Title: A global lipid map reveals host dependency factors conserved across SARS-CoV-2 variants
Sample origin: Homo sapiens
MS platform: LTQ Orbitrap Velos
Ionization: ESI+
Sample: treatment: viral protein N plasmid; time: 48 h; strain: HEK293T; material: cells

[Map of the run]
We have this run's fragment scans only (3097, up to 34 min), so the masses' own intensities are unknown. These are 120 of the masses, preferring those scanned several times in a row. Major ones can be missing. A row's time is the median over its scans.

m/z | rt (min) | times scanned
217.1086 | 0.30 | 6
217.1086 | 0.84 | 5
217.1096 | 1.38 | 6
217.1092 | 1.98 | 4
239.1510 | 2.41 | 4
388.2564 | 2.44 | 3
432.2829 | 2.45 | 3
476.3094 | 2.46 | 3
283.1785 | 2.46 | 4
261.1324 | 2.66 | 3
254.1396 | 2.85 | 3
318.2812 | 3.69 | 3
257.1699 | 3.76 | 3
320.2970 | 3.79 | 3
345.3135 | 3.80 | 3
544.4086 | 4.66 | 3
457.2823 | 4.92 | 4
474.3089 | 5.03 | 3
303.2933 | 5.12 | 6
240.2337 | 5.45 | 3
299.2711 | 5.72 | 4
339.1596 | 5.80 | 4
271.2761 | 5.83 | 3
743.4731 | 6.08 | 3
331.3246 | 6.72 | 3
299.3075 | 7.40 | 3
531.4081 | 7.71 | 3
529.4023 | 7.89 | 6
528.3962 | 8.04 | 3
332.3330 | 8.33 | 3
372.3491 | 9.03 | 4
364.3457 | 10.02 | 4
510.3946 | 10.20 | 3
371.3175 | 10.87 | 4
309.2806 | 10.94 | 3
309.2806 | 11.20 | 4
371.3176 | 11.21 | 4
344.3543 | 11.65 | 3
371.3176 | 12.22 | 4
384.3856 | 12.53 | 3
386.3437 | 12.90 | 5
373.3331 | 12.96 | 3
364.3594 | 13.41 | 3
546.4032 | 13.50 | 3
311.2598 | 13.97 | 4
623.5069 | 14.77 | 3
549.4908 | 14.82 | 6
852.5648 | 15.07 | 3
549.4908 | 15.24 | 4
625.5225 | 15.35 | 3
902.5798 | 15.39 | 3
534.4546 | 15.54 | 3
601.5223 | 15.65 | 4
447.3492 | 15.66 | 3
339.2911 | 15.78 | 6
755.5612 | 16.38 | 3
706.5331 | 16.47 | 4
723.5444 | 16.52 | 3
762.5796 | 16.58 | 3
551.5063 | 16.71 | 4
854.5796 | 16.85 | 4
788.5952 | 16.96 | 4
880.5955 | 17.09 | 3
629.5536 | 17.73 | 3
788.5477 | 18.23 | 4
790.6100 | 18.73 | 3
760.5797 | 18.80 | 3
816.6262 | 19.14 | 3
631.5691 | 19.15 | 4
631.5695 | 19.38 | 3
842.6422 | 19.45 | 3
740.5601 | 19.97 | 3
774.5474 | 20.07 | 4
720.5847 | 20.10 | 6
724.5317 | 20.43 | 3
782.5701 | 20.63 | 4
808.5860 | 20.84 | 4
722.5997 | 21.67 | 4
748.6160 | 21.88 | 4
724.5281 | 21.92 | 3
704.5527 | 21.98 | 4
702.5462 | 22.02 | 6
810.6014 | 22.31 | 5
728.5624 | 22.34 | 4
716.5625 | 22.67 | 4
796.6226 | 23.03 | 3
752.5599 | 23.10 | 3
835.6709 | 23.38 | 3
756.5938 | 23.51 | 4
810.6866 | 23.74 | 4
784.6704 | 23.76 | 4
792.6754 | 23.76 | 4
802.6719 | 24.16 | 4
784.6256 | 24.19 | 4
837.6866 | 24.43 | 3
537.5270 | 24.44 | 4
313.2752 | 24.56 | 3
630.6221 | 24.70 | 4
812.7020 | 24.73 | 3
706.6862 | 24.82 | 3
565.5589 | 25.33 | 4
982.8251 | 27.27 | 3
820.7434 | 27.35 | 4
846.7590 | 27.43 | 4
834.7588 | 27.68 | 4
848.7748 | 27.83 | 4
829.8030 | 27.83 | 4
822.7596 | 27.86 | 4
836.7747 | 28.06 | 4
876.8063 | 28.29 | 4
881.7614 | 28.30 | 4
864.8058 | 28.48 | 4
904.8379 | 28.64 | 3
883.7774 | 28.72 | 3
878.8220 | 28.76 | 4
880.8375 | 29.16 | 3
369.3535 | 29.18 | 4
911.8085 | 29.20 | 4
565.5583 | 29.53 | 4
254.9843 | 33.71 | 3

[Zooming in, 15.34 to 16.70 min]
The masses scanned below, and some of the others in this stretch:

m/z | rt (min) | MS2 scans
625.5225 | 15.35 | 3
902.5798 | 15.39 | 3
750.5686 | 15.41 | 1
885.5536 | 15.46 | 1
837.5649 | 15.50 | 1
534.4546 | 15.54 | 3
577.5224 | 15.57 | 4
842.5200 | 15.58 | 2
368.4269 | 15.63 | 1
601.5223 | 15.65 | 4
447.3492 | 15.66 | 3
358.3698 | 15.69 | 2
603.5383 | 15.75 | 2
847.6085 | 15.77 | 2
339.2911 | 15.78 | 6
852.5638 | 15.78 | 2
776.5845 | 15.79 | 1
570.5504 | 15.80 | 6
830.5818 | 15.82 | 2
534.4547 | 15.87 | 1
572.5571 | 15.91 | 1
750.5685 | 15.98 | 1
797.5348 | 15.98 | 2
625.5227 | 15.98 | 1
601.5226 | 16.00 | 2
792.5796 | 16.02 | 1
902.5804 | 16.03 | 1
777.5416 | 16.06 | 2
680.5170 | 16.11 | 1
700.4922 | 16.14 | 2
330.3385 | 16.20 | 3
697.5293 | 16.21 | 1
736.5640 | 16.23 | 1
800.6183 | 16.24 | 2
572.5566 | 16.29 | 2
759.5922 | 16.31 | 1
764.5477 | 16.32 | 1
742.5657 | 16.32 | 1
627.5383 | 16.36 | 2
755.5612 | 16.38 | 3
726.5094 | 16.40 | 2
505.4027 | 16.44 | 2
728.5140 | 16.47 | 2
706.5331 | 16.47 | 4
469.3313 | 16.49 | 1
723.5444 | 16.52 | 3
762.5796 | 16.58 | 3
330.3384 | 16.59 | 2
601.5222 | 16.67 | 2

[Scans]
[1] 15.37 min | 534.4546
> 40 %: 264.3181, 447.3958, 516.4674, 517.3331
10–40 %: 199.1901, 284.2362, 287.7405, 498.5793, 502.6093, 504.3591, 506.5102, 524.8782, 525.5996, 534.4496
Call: Tentative composition C33H60NO4+. This scan alone may not settle the call. Some main peaks are unassigned, so the spectrum may be mixed.

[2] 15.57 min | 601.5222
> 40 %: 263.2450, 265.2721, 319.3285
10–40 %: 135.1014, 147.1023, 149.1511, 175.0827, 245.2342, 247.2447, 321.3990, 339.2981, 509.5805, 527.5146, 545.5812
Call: Tentative composition C39H69O4+. Some main peaks are unassigned, so the spectrum may be mixed.

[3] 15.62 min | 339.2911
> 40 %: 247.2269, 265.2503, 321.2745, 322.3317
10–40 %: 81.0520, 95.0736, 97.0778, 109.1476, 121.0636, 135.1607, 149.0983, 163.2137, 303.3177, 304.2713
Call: Tentative composition C21H39O3+. Some main peaks are unassigned, so the spectrum may be mixed.

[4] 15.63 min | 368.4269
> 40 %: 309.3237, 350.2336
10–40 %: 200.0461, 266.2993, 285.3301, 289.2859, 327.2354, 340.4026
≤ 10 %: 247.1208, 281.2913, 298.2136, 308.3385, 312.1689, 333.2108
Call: Tentative composition C25H54N+. Some main peaks are unassigned, so the spectrum may be mixed.

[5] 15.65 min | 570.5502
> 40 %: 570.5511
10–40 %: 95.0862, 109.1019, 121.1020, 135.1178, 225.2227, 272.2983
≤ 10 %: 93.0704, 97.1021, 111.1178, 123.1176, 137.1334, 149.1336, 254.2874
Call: By mass alone: 149.1336 C11H17+, 137.1334 C10H17+, 135.1178 C10H15+, 123.1176 C9H15+, 121.1020 C9H13+, 111.1178 C8H15+, 109.1019 C8H13+, 97.1021 C7H13+, 95.0862 C7H11+, 93.0704 C7H9+. No formula scored well. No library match.

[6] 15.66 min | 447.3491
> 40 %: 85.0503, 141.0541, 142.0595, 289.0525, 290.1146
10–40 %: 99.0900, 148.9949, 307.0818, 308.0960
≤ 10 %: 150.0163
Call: Tentative composition C28H47O4+. This scan alone may not settle the call. Some main peaks are unassigned, so the spectrum may be mixed.

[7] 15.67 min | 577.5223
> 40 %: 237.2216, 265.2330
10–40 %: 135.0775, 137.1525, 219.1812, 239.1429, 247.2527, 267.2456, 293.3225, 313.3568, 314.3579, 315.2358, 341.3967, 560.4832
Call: Composition C37H69O4+; not identified further. This scan alone may not settle the call. Some main peaks are unassigned, so the spectrum may be mixed.

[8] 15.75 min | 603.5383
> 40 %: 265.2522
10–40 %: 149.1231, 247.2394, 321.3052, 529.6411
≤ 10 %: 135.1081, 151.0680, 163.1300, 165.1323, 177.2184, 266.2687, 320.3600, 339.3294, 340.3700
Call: Tentative composition C39H71O4+.

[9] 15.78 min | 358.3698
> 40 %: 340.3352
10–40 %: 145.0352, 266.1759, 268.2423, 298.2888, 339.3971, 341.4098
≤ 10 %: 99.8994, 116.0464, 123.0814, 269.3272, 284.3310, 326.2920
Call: Tentative composition C22H48NO2+.
Ranked candidates for C22H44O2 [M+NH4]+:
- 0.08 behenic-acid, CCCCCCCCCCCCCCCCCCCCCC(=O)O
- 0.07 Butyl stearate, CCCCCCCCCCCCCCCCCC(=O)OCCCC
- 0.85 something else

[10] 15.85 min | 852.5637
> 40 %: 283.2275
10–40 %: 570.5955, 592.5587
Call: Likely the lipid PI 34:2 (C43H79O13P, [M+NH4]+).
Peak assignments:
- 283.2275 = C17H31O3+

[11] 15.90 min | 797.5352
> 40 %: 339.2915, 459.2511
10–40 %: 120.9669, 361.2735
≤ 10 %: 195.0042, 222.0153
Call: Tentative composition C42H79NaO10P+.
Peak assignments:
- 195.0042 = C3H9NaO6P+
- 339.2915 = C21H39O3+
- 361.2735 = C21H38NaO3+
- 459.2511 = C21H41NaO7P+

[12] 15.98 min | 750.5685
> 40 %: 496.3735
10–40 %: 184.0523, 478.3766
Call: Tentative composition C40H81NO9P+. This scan alone may not settle the call.

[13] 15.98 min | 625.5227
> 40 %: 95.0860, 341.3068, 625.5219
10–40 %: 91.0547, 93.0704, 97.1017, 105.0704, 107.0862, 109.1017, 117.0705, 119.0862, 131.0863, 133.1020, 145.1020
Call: Tentative composition C41H69O4+.
Peak assignments:
- 91.0547 = C7H7+
- 93.0704 = C7H9+
- 95.0860 = C7H11+
- 97.1017 = C7H13+
- 105.0704 = C8H9+
- 107.0862 = C8H11+
- 109.1017 = C8H13+
- 117.0705 = C9H9+
- 119.0862 = C9H11+
- 131.0863 = C10H11+
- 133.1020 = C10H13+
- 145.1020 = C11H13+
- 341.3068 = C21H41O3+
- 625.5219 = C41H69O4+ (precursor)

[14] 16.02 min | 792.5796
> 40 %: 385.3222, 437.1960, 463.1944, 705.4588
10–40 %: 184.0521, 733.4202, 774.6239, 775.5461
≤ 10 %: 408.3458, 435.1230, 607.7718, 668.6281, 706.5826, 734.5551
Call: Tentative composition C42H83NO10P+. This scan alone may not settle the call.

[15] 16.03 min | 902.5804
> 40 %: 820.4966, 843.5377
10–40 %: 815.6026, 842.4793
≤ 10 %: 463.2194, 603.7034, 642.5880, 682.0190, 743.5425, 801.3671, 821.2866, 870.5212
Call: Tentative composition C47H85NO13P+. This scan alone may not settle the call.

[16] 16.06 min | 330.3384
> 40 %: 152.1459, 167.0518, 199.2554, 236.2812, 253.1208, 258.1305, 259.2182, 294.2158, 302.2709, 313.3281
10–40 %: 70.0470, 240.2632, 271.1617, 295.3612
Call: Tentative composition C20H44NO2+. Some main peaks are unassigned, so the spectrum may be mixed.

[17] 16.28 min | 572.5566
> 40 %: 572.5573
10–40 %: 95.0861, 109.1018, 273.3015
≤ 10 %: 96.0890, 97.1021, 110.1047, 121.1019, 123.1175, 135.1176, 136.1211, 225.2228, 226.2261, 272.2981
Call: By mass alone: 135.1176 C10H15+, 123.1175 C9H15+, 121.1019 C9H13+, 109.1018 C8H13+, 97.1021 C7H13+, 95.0861 C7H11+. No formula scored well. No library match.

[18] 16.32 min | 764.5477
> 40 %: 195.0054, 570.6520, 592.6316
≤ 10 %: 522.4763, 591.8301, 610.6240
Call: Tentative composition C40H79NO10P+. This scan alone may not settle the call. Some main peaks are unassigned, so the spectrum may be mixed.

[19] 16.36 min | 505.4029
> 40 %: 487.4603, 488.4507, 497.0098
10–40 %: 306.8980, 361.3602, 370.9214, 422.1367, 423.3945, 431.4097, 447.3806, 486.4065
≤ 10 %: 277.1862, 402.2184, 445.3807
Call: Tentative composition C30H53N2O4+. This scan alone may not settle the call. Some main peaks are unassigned, so the spectrum may be mixed.

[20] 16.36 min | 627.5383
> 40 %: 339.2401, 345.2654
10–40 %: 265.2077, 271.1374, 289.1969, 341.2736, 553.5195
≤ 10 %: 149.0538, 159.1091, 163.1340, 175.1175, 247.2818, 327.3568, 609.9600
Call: Composition C41H71O4+; not identified further. This scan alone may not settle the call. Some main peaks are unassigned, so the spectrum may be mixed.

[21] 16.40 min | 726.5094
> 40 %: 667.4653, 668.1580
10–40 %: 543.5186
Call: Tentative composition C38H74NNaO8P+. This scan alone may not settle the call.

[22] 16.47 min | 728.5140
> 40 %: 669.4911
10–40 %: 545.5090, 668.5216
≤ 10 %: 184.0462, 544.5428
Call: Tentatively the lipid PC 30:1 (C38H74NO8P, [M+Na]+). What was isolated is the M+2 isotope of that ion.

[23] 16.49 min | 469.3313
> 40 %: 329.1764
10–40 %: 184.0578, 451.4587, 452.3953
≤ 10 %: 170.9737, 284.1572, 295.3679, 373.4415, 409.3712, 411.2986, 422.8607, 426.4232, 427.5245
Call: Tentative composition C28H46NaO4+. This scan alone may not settle the call. Some main peaks are unassigned, so the spectrum may be mixed.

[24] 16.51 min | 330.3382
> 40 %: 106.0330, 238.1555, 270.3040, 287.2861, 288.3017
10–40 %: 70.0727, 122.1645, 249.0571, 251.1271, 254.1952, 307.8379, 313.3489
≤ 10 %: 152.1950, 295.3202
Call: Tentative composition C20H44NO2+. Some main peaks are unassigned, so the spectrum may be mixed.

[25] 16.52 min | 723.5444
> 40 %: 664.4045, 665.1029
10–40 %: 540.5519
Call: Composition C39H77N2NaO6P+; not identified further. This scan alone may not settle the call. Some main peaks are unassigned, so the spectrum may be mixed.

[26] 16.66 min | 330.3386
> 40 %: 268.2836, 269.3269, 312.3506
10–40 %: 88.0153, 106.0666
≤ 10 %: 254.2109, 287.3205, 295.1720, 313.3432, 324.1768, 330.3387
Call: Tentative composition C20H44NO2+. Some main peaks are unassigned, so the spectrum may be mixed.

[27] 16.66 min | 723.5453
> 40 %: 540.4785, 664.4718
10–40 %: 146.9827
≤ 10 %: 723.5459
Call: Tentatively the lipid SM 34:2;O2 (C39H77N2O6P, [M+Na]+).
Peak assignments:
- 146.9827 = C2H5NaO4P+
- 540.4785 = C34H63NNaO2+
- 664.4718 = C36H68NNaO6P+
- 723.5459 = C39H77N2NaO6P+ (precursor)

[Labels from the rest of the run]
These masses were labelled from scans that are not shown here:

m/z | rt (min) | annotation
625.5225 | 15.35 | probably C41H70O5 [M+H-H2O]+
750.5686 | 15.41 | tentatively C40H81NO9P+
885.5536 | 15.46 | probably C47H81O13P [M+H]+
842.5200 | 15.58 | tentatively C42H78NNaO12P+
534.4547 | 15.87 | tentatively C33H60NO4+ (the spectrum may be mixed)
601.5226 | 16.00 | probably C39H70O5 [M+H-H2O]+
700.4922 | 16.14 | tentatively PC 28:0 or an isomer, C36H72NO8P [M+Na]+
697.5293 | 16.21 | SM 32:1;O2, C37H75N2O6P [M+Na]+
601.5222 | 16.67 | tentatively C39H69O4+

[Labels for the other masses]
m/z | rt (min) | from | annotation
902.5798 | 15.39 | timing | probably [M+NH4]+ of the molecule that gives 885.5536 (C47H81O13P)
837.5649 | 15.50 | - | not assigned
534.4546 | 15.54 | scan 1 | tentatively C33H60NO4+ (the spectrum may be mixed)
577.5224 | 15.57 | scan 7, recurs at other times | probably C37H69O4+ (the spectrum may be mixed) (perhaps background, or a peak's tail)
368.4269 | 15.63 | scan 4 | tentatively C25H54N+ (the spectrum may be mixed)
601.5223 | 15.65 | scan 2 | tentatively C39H69O4+ (the spectrum may be mixed)
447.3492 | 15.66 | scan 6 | tentatively C28H47O4+ (the spectrum may be mixed)
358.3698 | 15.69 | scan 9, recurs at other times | tentatively C22H48NO2+ (perhaps background, or a peak's tail)
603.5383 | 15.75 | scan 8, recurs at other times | tentatively C39H71O4+ (perhaps background, or a peak's tail)
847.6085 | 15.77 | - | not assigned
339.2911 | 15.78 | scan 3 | tentatively C21H39O3+ (the spectrum may be mixed)
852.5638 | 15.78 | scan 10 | likely PI 34:2, C43H79O13P [M+NH4]+
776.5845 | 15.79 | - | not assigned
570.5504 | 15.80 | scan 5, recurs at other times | not assigned (perhaps background, or a peak's tail)
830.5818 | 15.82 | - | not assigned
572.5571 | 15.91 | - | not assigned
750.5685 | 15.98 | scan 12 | tentatively C40H81NO9P+
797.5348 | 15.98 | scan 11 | tentatively C42H79NaO10P+
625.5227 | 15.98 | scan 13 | tentatively C41H69O4+
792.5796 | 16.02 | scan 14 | tentatively C42H83NO10P+
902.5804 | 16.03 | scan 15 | tentatively C47H85NO13P+
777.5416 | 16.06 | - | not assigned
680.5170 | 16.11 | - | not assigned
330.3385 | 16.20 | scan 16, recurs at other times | tentatively C20H44NO2+ (the spectrum may be mixed) (perhaps background, or a peak's tail)
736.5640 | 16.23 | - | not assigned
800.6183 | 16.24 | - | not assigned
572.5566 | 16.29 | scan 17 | not assigned
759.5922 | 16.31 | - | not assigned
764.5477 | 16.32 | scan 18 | tentatively C40H79NO10P+ (the spectrum may be mixed)
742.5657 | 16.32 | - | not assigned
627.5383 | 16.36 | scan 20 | probably C41H71O4+ (the spectrum may be mixed)
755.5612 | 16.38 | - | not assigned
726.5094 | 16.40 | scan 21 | tentatively C38H74NNaO8P+
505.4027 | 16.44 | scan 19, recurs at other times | tentatively C30H53N2O4+ (the spectrum may be mixed) (perhaps background, or a peak's tail)
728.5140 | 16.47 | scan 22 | perhaps an isotope peak of C38H74NNaO8P+
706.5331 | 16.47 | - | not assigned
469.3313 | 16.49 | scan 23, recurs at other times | tentatively C28H46NaO4+ (the spectrum may be mixed) (perhaps background, or a peak's tail)
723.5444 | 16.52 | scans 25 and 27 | tentatively SM 34:2;O2, C39H77N2O6P [M+Na]+
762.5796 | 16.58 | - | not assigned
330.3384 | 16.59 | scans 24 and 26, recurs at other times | tentatively C20H44NO2+ (the spectrum may be mixed) (perhaps background, or a peak's tail)

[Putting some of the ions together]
- At 15.46 min, 2 masses probably come from one molecule, C47H81O13P: 885.5536 [M+H]+ and 902.5798 [M+NH4]+.